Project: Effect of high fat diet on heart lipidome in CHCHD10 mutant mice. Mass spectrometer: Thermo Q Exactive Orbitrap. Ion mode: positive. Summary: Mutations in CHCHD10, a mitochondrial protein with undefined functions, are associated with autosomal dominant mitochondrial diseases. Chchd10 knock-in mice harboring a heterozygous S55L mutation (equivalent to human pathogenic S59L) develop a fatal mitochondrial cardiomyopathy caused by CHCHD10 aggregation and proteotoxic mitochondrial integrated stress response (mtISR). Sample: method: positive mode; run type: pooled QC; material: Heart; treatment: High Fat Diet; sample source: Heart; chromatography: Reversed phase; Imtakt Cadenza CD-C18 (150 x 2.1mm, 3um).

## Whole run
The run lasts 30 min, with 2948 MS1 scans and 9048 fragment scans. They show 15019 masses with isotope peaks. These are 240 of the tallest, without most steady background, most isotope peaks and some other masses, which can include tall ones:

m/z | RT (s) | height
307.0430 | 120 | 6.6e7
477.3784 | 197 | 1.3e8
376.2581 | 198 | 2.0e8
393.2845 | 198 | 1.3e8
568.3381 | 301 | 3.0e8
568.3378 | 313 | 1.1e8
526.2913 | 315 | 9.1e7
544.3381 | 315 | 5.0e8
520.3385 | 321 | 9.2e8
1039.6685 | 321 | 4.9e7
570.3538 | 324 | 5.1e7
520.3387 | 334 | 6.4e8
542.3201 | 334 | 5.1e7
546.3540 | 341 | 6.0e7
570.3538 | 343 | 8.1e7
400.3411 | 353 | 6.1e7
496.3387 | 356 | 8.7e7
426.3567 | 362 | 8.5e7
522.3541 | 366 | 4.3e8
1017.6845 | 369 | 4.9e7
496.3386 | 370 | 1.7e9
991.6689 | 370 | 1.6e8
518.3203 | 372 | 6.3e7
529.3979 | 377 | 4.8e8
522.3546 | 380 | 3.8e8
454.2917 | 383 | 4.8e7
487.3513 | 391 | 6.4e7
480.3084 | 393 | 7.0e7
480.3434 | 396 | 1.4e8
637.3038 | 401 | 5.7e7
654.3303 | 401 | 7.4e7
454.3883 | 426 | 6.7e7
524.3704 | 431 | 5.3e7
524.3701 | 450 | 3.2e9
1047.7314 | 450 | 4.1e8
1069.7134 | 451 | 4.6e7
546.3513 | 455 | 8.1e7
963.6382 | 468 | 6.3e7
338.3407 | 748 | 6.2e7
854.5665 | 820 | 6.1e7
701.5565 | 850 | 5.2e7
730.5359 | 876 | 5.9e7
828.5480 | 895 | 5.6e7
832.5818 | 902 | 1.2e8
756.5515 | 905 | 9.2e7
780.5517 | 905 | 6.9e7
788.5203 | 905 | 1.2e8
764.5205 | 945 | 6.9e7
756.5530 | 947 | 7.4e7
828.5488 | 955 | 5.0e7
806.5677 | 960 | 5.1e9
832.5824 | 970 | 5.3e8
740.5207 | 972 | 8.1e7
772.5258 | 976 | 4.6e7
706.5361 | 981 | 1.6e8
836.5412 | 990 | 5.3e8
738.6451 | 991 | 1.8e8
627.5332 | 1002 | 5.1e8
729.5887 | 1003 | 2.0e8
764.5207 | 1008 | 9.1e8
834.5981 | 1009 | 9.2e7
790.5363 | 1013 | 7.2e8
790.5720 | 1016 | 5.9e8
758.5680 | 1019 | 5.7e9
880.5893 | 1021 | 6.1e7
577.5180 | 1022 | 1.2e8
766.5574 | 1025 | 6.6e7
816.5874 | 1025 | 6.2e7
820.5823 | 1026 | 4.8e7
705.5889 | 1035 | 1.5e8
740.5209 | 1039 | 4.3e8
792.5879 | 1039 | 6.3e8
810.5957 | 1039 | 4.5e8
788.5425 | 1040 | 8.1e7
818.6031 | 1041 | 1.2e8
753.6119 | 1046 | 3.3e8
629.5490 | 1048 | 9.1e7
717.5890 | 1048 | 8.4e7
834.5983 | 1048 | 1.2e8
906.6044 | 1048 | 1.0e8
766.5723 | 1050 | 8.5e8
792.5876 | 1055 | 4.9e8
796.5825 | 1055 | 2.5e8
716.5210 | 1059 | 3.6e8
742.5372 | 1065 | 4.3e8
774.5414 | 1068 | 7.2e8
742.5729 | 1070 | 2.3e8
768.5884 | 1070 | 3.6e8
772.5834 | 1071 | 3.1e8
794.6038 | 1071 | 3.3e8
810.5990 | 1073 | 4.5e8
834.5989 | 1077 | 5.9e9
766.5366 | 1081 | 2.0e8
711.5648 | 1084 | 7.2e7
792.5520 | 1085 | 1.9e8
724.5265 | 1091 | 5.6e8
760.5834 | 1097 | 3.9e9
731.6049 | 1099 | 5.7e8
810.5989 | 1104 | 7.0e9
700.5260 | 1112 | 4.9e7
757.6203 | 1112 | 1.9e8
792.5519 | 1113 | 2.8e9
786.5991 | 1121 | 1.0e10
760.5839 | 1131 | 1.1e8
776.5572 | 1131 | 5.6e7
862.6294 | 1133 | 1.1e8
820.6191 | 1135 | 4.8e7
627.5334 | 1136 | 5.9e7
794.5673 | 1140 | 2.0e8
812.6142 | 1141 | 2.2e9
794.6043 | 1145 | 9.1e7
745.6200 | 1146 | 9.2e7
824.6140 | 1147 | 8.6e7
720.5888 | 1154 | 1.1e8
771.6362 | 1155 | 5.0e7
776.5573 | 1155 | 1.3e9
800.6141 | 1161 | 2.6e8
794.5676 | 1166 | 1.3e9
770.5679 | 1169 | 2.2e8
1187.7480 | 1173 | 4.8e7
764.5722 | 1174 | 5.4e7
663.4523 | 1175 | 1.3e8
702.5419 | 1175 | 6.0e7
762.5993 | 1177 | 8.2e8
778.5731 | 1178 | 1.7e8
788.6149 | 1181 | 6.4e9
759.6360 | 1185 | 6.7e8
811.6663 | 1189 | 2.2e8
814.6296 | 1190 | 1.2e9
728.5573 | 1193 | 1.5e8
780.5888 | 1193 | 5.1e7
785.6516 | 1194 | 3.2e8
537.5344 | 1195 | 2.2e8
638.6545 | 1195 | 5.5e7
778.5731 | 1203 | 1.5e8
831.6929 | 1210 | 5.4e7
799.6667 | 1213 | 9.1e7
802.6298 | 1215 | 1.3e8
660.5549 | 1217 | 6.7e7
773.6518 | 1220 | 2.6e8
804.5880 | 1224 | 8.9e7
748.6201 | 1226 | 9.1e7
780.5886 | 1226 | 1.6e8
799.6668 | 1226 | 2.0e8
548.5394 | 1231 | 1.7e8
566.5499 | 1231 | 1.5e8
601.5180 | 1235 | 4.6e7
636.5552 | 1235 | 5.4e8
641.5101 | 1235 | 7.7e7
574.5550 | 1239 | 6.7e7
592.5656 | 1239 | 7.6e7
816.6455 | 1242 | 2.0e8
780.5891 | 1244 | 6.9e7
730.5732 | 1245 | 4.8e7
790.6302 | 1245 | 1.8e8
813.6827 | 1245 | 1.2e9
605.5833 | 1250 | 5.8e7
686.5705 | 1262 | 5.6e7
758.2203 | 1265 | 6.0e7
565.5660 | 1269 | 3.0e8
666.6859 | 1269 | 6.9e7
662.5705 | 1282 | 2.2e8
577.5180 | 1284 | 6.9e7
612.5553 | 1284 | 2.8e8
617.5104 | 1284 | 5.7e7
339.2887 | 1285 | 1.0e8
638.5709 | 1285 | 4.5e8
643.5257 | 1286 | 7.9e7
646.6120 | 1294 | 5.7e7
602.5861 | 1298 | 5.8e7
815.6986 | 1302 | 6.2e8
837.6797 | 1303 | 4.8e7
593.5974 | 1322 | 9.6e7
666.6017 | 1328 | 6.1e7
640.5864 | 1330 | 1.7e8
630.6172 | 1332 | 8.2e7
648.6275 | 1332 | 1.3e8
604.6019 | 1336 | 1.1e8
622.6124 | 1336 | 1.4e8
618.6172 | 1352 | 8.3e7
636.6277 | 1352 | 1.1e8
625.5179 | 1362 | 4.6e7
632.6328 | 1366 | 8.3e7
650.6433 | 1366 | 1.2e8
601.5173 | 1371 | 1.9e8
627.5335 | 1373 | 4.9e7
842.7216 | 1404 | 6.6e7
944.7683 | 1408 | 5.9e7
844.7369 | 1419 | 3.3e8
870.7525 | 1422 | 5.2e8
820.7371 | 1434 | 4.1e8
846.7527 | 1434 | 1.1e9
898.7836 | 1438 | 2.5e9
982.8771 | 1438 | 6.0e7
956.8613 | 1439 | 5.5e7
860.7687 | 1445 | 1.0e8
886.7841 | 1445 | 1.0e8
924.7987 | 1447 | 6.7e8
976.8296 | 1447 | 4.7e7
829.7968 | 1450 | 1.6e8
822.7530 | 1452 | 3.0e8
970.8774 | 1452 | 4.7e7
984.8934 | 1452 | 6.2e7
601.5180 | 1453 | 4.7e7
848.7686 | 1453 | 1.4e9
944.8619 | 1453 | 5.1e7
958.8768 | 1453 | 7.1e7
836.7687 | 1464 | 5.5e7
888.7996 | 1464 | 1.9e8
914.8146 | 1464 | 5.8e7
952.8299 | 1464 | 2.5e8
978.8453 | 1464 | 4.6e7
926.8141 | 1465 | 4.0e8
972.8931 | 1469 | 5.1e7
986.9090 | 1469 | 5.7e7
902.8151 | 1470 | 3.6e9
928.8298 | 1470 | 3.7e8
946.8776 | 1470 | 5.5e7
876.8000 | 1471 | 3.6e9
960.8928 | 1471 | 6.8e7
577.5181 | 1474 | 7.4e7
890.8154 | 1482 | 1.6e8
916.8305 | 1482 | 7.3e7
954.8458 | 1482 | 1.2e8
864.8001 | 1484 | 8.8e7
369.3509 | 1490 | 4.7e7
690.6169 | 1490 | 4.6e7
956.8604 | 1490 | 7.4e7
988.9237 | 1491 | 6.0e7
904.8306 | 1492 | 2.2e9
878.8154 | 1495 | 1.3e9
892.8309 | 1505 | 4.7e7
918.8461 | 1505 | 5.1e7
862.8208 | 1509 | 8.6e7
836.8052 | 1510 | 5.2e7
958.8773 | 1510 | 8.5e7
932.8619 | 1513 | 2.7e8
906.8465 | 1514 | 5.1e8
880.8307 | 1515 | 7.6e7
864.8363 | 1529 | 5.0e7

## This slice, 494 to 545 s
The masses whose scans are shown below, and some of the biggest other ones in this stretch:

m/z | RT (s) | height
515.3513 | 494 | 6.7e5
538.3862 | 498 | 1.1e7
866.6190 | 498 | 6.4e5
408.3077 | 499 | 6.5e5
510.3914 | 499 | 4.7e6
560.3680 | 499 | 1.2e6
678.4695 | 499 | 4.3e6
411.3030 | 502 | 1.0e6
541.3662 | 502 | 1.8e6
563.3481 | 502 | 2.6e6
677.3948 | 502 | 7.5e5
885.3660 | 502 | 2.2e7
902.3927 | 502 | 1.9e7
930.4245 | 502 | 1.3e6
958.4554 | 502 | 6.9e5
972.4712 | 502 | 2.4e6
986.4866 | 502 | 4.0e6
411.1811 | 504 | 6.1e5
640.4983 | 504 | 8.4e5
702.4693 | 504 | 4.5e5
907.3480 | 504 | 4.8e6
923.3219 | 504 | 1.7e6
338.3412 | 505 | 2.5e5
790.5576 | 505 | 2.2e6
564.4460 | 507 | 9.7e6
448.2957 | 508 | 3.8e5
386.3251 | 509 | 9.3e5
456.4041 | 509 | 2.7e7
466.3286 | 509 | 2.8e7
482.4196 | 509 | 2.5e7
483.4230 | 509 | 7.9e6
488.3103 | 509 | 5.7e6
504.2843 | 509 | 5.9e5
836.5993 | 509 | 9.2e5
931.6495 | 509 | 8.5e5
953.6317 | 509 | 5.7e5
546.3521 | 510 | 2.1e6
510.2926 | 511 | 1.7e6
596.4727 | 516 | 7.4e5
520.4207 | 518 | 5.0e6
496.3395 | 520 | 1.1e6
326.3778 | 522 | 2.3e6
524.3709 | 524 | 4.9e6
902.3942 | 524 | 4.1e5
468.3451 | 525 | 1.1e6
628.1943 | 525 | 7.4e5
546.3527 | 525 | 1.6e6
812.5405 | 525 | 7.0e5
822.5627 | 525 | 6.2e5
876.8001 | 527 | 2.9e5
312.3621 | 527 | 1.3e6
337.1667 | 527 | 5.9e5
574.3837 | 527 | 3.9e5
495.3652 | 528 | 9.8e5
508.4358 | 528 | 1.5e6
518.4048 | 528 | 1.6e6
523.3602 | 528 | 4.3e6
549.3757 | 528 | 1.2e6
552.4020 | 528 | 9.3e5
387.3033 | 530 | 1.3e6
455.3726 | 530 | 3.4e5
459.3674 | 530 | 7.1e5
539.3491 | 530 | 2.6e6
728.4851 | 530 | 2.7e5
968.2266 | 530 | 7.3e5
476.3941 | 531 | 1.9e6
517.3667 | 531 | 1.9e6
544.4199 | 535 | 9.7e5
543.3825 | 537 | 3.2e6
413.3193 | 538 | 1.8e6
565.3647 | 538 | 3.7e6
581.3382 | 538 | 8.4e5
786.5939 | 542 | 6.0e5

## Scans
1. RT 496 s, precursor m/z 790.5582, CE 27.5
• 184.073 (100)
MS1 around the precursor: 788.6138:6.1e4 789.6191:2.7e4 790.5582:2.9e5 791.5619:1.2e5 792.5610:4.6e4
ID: Likely formula C42H80NO10P ([M+H]+, ion C42H81NO10P+). Confidence 0.93.

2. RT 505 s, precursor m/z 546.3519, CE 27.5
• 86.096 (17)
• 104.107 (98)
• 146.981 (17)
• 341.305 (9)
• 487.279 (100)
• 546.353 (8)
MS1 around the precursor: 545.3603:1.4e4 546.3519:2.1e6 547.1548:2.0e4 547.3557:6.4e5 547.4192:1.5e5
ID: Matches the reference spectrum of LPC 18:0: C26H54NO7P, ion [M+Na]+.
Annotated peaks: m/z 86.096 C5H12N+ | m/z 104.107 C5H14NO+ | m/z 146.981 C2H5NaO4P+ | m/z 341.305 C21H41O3+ | m/z 487.279 C23H45NaO7P+ | m/z 546.353 C26H54NNaO7P+ (precursor)

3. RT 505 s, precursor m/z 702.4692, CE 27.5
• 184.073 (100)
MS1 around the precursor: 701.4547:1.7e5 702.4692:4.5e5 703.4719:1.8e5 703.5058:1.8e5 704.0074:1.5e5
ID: Tentative composition C37H69NO9P+.

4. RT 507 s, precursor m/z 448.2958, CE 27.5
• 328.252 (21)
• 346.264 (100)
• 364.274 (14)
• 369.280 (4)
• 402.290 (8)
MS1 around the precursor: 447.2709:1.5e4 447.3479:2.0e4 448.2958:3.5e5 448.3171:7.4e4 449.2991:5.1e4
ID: Candidate ion formulas, none certain: C27H43ClNO2+, score 0.12.

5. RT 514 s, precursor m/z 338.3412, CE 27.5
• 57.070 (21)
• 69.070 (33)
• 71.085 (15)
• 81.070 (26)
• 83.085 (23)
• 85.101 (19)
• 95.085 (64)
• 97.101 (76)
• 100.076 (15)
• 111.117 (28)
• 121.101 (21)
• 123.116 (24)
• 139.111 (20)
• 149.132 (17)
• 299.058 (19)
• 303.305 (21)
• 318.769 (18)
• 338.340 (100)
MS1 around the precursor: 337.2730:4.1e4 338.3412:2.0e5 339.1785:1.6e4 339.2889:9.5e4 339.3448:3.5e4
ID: C22H43NO, [M+H]+: FA 22:1 amide or an isomer (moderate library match).
Annotated peaks: m/z 57.070 C4H9+ | m/z 69.070 C5H9+ | m/z 71.085 C5H11+ | m/z 81.070 C6H9+ | m/z 83.085 C6H11+ | m/z 95.085 C7H11+ | m/z 97.101 C7H13+ | m/z 100.076 C5H10NO+ | m/z 111.117 C8H15+ | m/z 121.101 C9H13+ | m/z 139.111 C9H15O+ | m/z 149.132 C11H17+ | m/z 303.305 C22H39+ | m/z 338.340 C22H44NO+ (precursor)

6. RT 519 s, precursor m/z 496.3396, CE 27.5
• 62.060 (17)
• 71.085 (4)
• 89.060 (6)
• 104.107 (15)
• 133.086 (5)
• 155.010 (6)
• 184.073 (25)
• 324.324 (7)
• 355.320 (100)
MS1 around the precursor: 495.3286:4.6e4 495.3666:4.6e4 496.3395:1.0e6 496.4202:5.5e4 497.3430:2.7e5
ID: Ion formula C24H51NO7P+; adduct and structure open. Confidence 0.96. Likely class: Glycerophospholipids. A better scan would help confirm this.
Annotated peaks: m/z 62.060 C2H8NO+ | m/z 104.107 C5H14NO+ | m/z 155.010 C3H8O5P+ | m/z 355.320 C22H43O3+

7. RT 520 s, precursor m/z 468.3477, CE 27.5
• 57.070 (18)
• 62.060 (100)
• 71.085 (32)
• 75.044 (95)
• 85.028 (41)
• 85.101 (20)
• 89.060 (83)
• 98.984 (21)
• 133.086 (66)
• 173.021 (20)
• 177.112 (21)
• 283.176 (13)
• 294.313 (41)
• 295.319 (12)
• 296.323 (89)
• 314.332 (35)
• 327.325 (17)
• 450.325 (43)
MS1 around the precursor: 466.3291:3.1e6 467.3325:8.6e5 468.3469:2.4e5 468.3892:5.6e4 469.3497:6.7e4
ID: Small ions: 133.086 C6H13O3+, 89.060 C4H9O2+, 85.101 C6H13+, 85.028 C4H5O2+, 75.044 C3H7O2+, 71.085 C5H11+, 62.060 C2H8NO+, 57.070 C4H9+. Possible markers: 133.086 (polyethylene glycol unit), 89.060 (polyethylene glycol unit).

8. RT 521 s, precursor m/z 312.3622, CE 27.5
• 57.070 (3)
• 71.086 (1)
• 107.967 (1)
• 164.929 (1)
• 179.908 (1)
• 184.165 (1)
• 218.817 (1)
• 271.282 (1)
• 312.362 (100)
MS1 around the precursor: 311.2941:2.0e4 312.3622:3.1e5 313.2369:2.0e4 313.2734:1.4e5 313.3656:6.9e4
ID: Small ions: 71.086 C5H11+, 57.070 C4H9+.

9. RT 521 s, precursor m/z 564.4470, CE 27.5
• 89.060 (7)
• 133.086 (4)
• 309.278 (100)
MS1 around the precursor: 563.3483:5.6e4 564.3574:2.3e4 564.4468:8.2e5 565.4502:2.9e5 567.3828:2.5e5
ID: [M+NH4]+ of C30H58O8; probably CCCCCCCCC=CCCCCCCCC(=O)OCCOCCOCCOCCOCCOCCO or a near isomer. Confidence 0.72. Likely class: Fatty Acyls.
Annotated peaks: m/z 309.278 C20H37O2+

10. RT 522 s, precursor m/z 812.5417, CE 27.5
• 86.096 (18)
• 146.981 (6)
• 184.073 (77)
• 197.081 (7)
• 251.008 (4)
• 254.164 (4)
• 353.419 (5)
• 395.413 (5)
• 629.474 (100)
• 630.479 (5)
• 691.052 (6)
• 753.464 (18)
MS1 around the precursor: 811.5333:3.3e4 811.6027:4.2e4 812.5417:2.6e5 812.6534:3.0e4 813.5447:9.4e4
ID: Tentative composition C42H80NNaO10P+. Confidence 0.90. Likely class: Glycerophospholipids. This ion alone may not settle the call.
Annotated peaks: m/z 86.096 C5H12N+ | m/z 146.981 C2H5NaO4P+ | m/z 197.081 C10H13O4+ | m/z 753.464 C39H71NaO10P+

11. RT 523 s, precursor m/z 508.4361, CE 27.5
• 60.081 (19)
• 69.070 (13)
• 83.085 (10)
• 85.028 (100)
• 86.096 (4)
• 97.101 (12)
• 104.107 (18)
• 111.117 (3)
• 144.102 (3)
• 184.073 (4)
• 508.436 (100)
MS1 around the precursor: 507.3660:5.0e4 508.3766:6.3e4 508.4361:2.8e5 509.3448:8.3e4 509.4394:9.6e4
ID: Tentative composition C31H58NO4+. Confidence 0.90. Likely class: Fatty Acyls.
Annotated peaks: m/z 60.081 C3H10N+ | m/z 69.070 C5H9+ | m/z 83.085 C6H11+ | m/z 85.028 C4H5O2+ | m/z 86.096 C5H12N+ | m/z 97.101 C7H13+ | m/z 104.107 C5H14NO+ | m/z 508.436 C31H58NO4+ (precursor)

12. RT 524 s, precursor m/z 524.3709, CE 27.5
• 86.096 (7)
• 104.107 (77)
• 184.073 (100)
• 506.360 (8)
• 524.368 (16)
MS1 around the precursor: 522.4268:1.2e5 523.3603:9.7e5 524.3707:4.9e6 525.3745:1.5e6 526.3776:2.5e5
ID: LPC 18:0, C26H54NO7P, [M+H]+; lysophosphatidylcholine by its class-specific fragments.
Annotated peaks: m/z 86.096 C5H12N+ | m/z 104.107 C5H14NO+ | m/z 506.360 C26H53NO6P+ | m/z 524.368 C26H55NO7P+ (precursor)

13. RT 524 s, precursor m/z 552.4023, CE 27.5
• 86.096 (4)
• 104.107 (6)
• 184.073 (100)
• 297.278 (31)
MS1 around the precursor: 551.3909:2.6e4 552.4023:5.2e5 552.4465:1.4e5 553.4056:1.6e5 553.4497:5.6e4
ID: Lipid: LPC 20:0 (C28H58NO7P, [M+H]+).
Annotated peaks: m/z 104.107 C5H14NO+ | m/z 297.278 C19H37O2+

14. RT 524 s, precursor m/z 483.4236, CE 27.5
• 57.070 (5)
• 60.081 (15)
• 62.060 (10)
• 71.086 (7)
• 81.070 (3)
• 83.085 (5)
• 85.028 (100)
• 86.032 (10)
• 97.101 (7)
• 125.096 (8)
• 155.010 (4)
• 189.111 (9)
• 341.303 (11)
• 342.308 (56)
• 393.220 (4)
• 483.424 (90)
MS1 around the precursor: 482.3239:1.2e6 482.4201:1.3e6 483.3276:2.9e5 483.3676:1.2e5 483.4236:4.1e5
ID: Ion formula C29H56NO4+; adduct and structure open. Confidence 0.93. Likely class: Fatty Acyls. What was isolated is the M+1 isotope of that ion. The spectrum may be mixed.

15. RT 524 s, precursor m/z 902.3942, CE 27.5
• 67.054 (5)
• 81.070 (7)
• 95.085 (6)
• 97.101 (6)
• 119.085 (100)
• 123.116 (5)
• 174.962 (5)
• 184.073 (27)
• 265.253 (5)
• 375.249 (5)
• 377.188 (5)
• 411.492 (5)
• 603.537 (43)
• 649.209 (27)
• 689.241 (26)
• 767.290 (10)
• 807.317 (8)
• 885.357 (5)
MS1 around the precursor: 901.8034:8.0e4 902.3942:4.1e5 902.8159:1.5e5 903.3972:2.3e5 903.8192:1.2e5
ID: Small ions: 119.085 C9H11+, 97.101 C7H13+, 95.085 C7H11+, 81.070 C6H9+.

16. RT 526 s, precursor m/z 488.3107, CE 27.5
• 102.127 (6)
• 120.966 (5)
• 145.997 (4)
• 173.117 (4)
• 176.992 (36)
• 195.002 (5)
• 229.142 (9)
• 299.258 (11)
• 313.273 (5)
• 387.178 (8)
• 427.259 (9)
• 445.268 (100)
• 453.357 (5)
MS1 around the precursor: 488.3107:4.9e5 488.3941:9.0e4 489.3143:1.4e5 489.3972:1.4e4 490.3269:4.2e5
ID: Tentatively the lipid LPE O-18:1 (C23H48NO6P, [M+Na]+). Confidence 0.70.
Annotated peaks: m/z 102.127 C6H16N+ | m/z 145.997 C2H6NNaO3P+ | m/z 173.117 C9H17O3+ | m/z 176.992 C3H7NaO5P+ | m/z 195.002 C3H9NaO6P+ | m/z 299.258 C18H35O3+ | m/z 313.273 C19H37O3+ | m/z 427.259 C21H41NaO5P+ | m/z 445.268 C21H43NaO6P+

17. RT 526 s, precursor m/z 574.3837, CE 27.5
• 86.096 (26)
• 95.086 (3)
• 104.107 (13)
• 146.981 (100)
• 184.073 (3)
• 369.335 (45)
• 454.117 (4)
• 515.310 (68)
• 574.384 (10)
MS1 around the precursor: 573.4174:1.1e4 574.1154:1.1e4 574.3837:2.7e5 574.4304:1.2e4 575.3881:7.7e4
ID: Comes out with scan 13, and the two masses fit one molecule, C28H58NO7P, as [M+H]+ there and [M+Na]+ here. The ion is then C28H58NNaO7P+.
Chance of each structure for C28H58NO7P [M+Na]+: CC(C)CCCCCCCCCCCCCC(C)CC(=O)OCC(O)COP(=O)([O-])OCC[N+](C)(C)C (0.25) | CCCCCCCCCCCCCCCCOC(C)(C)C(COP(=O)([O-])OCC[N+](C)(C)C)OC(C)=O (0.08) | something else (0.67)
Annotated peaks: m/z 86.096 C5H12N+ | m/z 104.107 C5H14NO+ | m/z 146.981 C2H5NaO4P+ | m/z 369.335 C23H45O3+ | m/z 515.310 C25H49NaO7P+ | m/z 574.384 C28H58NNaO7P+ (precursor)

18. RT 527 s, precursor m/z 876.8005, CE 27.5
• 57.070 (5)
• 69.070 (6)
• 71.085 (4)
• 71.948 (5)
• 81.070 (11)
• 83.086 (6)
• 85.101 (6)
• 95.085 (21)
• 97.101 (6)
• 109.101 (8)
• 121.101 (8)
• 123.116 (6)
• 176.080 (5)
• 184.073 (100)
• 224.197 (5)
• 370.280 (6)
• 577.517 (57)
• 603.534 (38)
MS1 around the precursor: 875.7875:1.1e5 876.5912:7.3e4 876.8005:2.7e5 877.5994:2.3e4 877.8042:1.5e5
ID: Level 3: TG 52:2 | C55H102O6 | [M+NH4]+. Only the total of carbons and double bonds is known.
Annotated peaks: m/z 57.070 C4H9+ | m/z 69.070 C5H9+ | m/z 71.085 C5H11+ | m/z 81.070 C6H9+ | m/z 83.086 C6H11+ | m/z 85.101 C6H13+ | m/z 95.085 C7H11+ | m/z 97.101 C7H13+ | m/z 109.101 C8H13+ | m/z 121.101 C9H13+ | m/z 123.116 C9H15+ | m/z 577.517 C37H69O4+ | m/z 603.534 C39H71O4+

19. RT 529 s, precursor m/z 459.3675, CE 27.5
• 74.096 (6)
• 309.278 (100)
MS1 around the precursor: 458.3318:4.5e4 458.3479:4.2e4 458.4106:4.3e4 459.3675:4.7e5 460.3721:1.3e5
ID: Tentatively the lipid FA 18:1 ester of tetraethylene glycol (C26H50O6, [M+H]+). Confidence 0.53.
Annotated peaks: m/z 309.278 C20H37O2+

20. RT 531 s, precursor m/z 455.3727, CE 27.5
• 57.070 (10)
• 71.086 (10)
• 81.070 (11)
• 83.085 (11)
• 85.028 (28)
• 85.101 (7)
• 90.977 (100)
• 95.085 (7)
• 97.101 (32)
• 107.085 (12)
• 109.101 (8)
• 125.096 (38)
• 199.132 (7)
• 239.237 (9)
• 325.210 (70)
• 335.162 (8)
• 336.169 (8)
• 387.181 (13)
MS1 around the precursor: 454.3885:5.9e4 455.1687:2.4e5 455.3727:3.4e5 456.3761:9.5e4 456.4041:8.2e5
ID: Small ions: 125.096 C8H13O+, 109.101 C8H13+, 107.085 C8H11+, 97.101 C7H13+, 95.085 C7H11+, 85.101 C6H13+, 85.028 C4H5O2+, 83.085 C6H11+, 81.070 C6H9+, 71.086 C5H11+, 57.070 C4H9+.

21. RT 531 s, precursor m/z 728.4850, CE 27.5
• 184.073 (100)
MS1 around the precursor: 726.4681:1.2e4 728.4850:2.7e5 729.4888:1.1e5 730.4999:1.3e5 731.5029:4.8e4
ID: Tentative composition C39H71NO9P+. Confidence 0.59.

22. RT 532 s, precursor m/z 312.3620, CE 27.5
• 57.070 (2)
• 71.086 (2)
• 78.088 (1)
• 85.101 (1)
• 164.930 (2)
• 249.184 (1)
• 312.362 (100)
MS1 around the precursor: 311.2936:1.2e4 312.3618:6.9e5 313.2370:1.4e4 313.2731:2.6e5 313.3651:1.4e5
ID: Ion formula C21H46N+; adduct and structure open. Confidence 0.97. Likely class: Organonitrogen compounds.
Annotated peaks: m/z 57.070 C4H9+ | m/z 71.086 C5H11+ | m/z 85.101 C6H13+ | m/z 312.362 C21H46N+ (precursor)

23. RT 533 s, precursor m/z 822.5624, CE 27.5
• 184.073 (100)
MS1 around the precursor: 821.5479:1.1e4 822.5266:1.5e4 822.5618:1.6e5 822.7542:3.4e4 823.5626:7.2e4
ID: Tentatively the lipid PC 38:6;O (C46H80NO9P, [M+H]+). Confidence 0.57.

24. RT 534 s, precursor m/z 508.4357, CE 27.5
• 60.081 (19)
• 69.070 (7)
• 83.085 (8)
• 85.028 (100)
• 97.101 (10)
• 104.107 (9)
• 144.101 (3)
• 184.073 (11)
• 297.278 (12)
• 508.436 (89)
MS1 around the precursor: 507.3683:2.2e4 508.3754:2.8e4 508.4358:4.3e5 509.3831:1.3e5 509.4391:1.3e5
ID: Tentative composition C31H58NO4+. Confidence 0.90. Likely class: Fatty Acyls.
Annotated peaks: m/z 60.081 C3H10N+ | m/z 69.070 C5H9+ | m/z 83.085 C6H11+ | m/z 85.028 C4H5O2+ | m/z 97.101 C7H13+ | m/z 104.107 C5H14NO+ | m/z 297.278 C19H37O2+ | m/z 508.436 C31H58NO4+ (precursor)

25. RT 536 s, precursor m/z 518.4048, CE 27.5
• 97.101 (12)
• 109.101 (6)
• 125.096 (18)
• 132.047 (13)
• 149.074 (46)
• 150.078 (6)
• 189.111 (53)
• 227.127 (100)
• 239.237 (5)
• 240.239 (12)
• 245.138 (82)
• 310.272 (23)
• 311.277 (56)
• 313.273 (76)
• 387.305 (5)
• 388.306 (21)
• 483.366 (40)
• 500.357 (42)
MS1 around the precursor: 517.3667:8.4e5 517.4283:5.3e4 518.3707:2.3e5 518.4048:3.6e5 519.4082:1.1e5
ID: Ion formula C28H56NO7+; adduct and structure open. Confidence 0.96. Likely class: Glycerolipids. A better scan would help confirm this.
Annotated peaks: m/z 97.101 C7H13+ | m/z 109.101 C8H13+ | m/z 125.096 C8H13O+ | m/z 189.111 C9H17O4+ | m/z 227.127 C12H19O4+ | m/z 239.237 C16H31O+ | m/z 245.138 C12H21O5+ | m/z 313.273 C19H37O3+ | m/z 388.306 C21H42NO5+ | m/z 483.366 C28H51O6+

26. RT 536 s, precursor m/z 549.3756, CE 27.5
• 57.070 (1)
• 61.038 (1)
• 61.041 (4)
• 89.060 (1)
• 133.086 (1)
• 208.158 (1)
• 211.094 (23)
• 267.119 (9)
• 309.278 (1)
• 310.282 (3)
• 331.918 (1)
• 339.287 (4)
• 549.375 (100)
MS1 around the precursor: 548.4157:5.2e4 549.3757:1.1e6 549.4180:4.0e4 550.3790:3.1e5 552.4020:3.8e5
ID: Tentative composition C30H54NaO7+.
Annotated peaks: m/z 211.094 C9H16NaO4+ | m/z 267.119 C12H20NaO5+ | m/z 309.278 C20H37O2+ | m/z 339.287 C19H40NaO3+ | m/z 549.375 C30H54NaO7+ (precursor)

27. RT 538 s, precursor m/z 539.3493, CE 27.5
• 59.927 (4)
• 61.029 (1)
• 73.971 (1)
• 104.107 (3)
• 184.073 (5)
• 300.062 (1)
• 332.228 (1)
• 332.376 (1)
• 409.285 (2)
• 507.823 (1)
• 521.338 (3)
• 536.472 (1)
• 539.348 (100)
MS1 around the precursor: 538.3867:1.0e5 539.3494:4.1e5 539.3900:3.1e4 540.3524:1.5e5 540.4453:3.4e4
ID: Precursor loses H2O to 521.338. Small ions: 104.107 C5H14NO+. Possible markers: 104.107 (choline).

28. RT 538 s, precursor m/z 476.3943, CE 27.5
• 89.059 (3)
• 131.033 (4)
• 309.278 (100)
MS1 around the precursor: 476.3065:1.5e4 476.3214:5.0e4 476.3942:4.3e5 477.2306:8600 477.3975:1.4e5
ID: Appears at about the same time as scan 19, and together they fit one molecule, C26H50O6, as [M+H]+ there and [M+NH4]+ here. The ion is then C26H54NO6+.

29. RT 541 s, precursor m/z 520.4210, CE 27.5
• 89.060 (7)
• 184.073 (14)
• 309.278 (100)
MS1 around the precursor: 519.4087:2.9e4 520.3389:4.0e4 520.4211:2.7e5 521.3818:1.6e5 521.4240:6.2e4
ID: Likely formula C28H54O7 ([M+NH4]+, ion C28H58NO7+). Much of the strong signal is not assigned to this ion.

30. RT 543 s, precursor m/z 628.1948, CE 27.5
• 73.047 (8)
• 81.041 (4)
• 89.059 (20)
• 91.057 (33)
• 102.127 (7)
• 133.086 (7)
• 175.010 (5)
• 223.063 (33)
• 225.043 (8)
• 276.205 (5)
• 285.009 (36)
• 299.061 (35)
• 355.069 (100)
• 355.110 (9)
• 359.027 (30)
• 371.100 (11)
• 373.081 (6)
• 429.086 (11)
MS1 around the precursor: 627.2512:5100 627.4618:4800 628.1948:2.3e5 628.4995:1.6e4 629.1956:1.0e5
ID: Likely siloxane background ion. Confidence 0.95.

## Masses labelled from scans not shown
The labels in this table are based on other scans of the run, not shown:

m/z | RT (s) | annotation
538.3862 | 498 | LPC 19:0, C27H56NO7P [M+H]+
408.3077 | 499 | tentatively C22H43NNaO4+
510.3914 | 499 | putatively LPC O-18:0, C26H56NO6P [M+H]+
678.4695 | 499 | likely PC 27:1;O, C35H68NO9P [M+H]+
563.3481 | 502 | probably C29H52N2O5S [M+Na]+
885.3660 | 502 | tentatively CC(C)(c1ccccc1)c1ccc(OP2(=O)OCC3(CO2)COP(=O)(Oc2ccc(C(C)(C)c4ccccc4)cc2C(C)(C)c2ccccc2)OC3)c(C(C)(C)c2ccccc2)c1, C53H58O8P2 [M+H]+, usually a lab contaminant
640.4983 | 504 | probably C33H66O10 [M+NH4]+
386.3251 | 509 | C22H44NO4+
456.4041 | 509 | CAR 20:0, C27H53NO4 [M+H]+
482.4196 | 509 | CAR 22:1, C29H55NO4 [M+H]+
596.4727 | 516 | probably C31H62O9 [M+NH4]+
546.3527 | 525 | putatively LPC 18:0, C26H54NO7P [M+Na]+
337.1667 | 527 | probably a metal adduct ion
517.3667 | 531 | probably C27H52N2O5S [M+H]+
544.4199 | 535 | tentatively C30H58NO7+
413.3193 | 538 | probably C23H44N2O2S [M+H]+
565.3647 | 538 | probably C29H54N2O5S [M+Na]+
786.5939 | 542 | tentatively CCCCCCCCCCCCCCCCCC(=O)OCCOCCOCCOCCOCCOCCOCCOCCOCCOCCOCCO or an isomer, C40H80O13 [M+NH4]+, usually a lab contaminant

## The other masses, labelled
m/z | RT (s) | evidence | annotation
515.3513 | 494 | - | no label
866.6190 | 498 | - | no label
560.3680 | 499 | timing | probably [M+Na]+ of the molecule that gives 538.3862 (LPC 19:0)
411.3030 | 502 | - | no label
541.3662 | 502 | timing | probably [M+H]+ of the molecule that gives 563.3481 (C29H52N2O5S)
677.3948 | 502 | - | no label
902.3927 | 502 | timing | probably [M+NH4]+ of the molecule that gives 885.3660 (C53H58O8P2), usually a lab contaminant
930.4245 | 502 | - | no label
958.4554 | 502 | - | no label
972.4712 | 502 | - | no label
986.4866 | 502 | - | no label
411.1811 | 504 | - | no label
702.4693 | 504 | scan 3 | tentatively C37H69NO9P+
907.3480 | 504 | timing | probably [M+Na]+ of the molecule that gives 885.3660 (C53H58O8P2), usually a lab contaminant
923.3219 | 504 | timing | probably [M+K]+ of the molecule that gives 885.3660 (C53H58O8P2), usually a lab contaminant
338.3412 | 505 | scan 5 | tentatively FA 22:1 amide or an isomer, C22H43NO [M+H]+, usually a lab contaminant
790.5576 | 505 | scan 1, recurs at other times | probably C42H80NO10P [M+H]+ (perhaps background, or a peak's tail)
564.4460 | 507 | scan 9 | likely CCCCCCCCC=CCCCCCCCC(=O)OCCOCCOCCOCCOCCOCCO or an isomer, C30H58O8 [M+NH4]+, usually a lab contaminant
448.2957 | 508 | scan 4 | no label
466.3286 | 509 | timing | probably [M+H]+ of the molecule that gives 488.3103 (tentatively LPE O-18:1)
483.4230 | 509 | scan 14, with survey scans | probably an isotope peak of 482.4196
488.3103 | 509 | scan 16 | tentatively LPE O-18:1, C23H48NO6P [M+Na]+
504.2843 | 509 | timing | probably [M+K]+ of the molecule that gives 488.3103 (tentatively LPE O-18:1)
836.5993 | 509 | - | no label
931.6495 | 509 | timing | probably [2M+H]+ of the molecule that gives 488.3103 (tentatively LPE O-18:1)
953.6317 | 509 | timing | probably [2M+Na]+ of the molecule that gives 488.3103 (tentatively LPE O-18:1)
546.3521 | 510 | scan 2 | putatively LPC 18:0, C26H54NO7P [M+Na]+
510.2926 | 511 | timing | probably [M+2Na-H]+ of the molecule that gives 488.3103 (tentatively LPE O-18:1)
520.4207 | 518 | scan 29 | probably C28H54O7 [M+NH4]+ (the spectrum may be mixed), in a PEG-type series, so probably a contaminant
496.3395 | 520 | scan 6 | probably C24H51NO7P+
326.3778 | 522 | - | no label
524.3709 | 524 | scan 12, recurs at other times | LPC 18:0, C26H54NO7P [M+H]+ (perhaps background, or a peak's tail)
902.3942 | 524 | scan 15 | no label
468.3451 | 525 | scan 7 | no label
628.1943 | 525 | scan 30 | probably a siloxane background ion
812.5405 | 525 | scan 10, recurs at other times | tentatively C42H80NNaO10P+ (perhaps background, or a peak's tail)
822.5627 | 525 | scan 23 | tentatively PC 38:6;O, C46H80NO9P [M+H]+
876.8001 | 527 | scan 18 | TG 52:2, C55H102O6 [M+NH4]+
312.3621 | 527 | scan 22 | C21H46N+
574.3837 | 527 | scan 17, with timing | probably [M+Na]+ of the molecule that gives 552.4020 (LPC 20:0)
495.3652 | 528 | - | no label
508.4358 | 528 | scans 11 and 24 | tentatively C31H58NO4+
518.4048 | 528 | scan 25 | probably C28H56NO7+
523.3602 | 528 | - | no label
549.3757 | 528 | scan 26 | tentatively C30H54NaO7+
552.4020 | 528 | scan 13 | LPC 20:0, C28H58NO7P [M+H]+
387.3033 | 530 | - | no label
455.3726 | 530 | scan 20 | no label
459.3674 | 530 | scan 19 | tentatively FA 18:1 ester of tetraethylene glycol, C26H50O6 [M+H]+, usually a lab contaminant
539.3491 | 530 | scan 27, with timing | probably [M+Na]+ of the molecule that gives 517.3667 (C27H52N2O5S)
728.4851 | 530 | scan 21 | tentatively C39H71NO9P+
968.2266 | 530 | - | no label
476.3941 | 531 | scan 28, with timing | probably [M+NH4]+ of the molecule that gives 459.3674 (tentatively FA 18:1 ester of tetraethylene glycol), usually a lab contaminant
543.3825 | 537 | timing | probably [M+H]+ of the molecule that gives 565.3647 (C29H54N2O5S)
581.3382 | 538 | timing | probably [M+K]+ of the molecule that gives 565.3647 (C29H54N2O5S)

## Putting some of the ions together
- At 498 s, 2 masses probably come from one molecule, LPC 19:0 (C27H56NO7P): 538.3862 [M+H]+ and 560.3680 [M+Na]+.
- At 502 s, 4 masses probably come from one molecule, tentatively CC(C)(c1ccccc1)c1ccc(OP2(=O)OCC3(CO2)COP(=O)(Oc2ccc(C(C)(C)c4ccccc4)cc2C(C)(C)c2ccccc2)OC3)c(C(C)(C)c2ccccc2)c1 (C53H58O8P2), usually a lab contaminant: 885.3660 [M+H]+, 907.3480 [M+Na]+, 902.3927 [M+NH4]+ and 923.3219 [M+K]+.
- At 502 s, 2 masses probably come from one molecule, C29H52N2O5S: 563.3481 [M+Na]+ and 541.3662 [M+H]+.
- At 509 s, 6 masses probably come from one molecule, tentatively LPE O-18:1 (C23H48NO6P): 488.3103 [M+Na]+, 466.3286 [M+H]+, 504.2843 [M+K]+, 510.2926 [M+2Na-H]+, 931.6495 [2M+H]+ and 953.6317 [2M+Na]+.
- At 528 s, 2 masses probably come from one molecule, LPC 20:0 (C28H58NO7P): 552.4020 [M+H]+ and 574.3837 [M+Na]+.
- At 530 s, 2 masses probably come from one molecule, tentatively FA 18:1 ester of tetraethylene glycol (C26H50O6), usually a lab contaminant: 459.3674 [M+H]+ and 476.3941 [M+NH4]+.
- At 531 s, 2 masses probably come from one molecule, C27H52N2O5S: 517.3667 [M+H]+ and 539.3491 [M+Na]+.
- At 538 s, 3 masses probably come from one molecule, C29H54N2O5S: 565.3647 [M+Na]+, 543.3825 [M+H]+ and 581.3382 [M+K]+.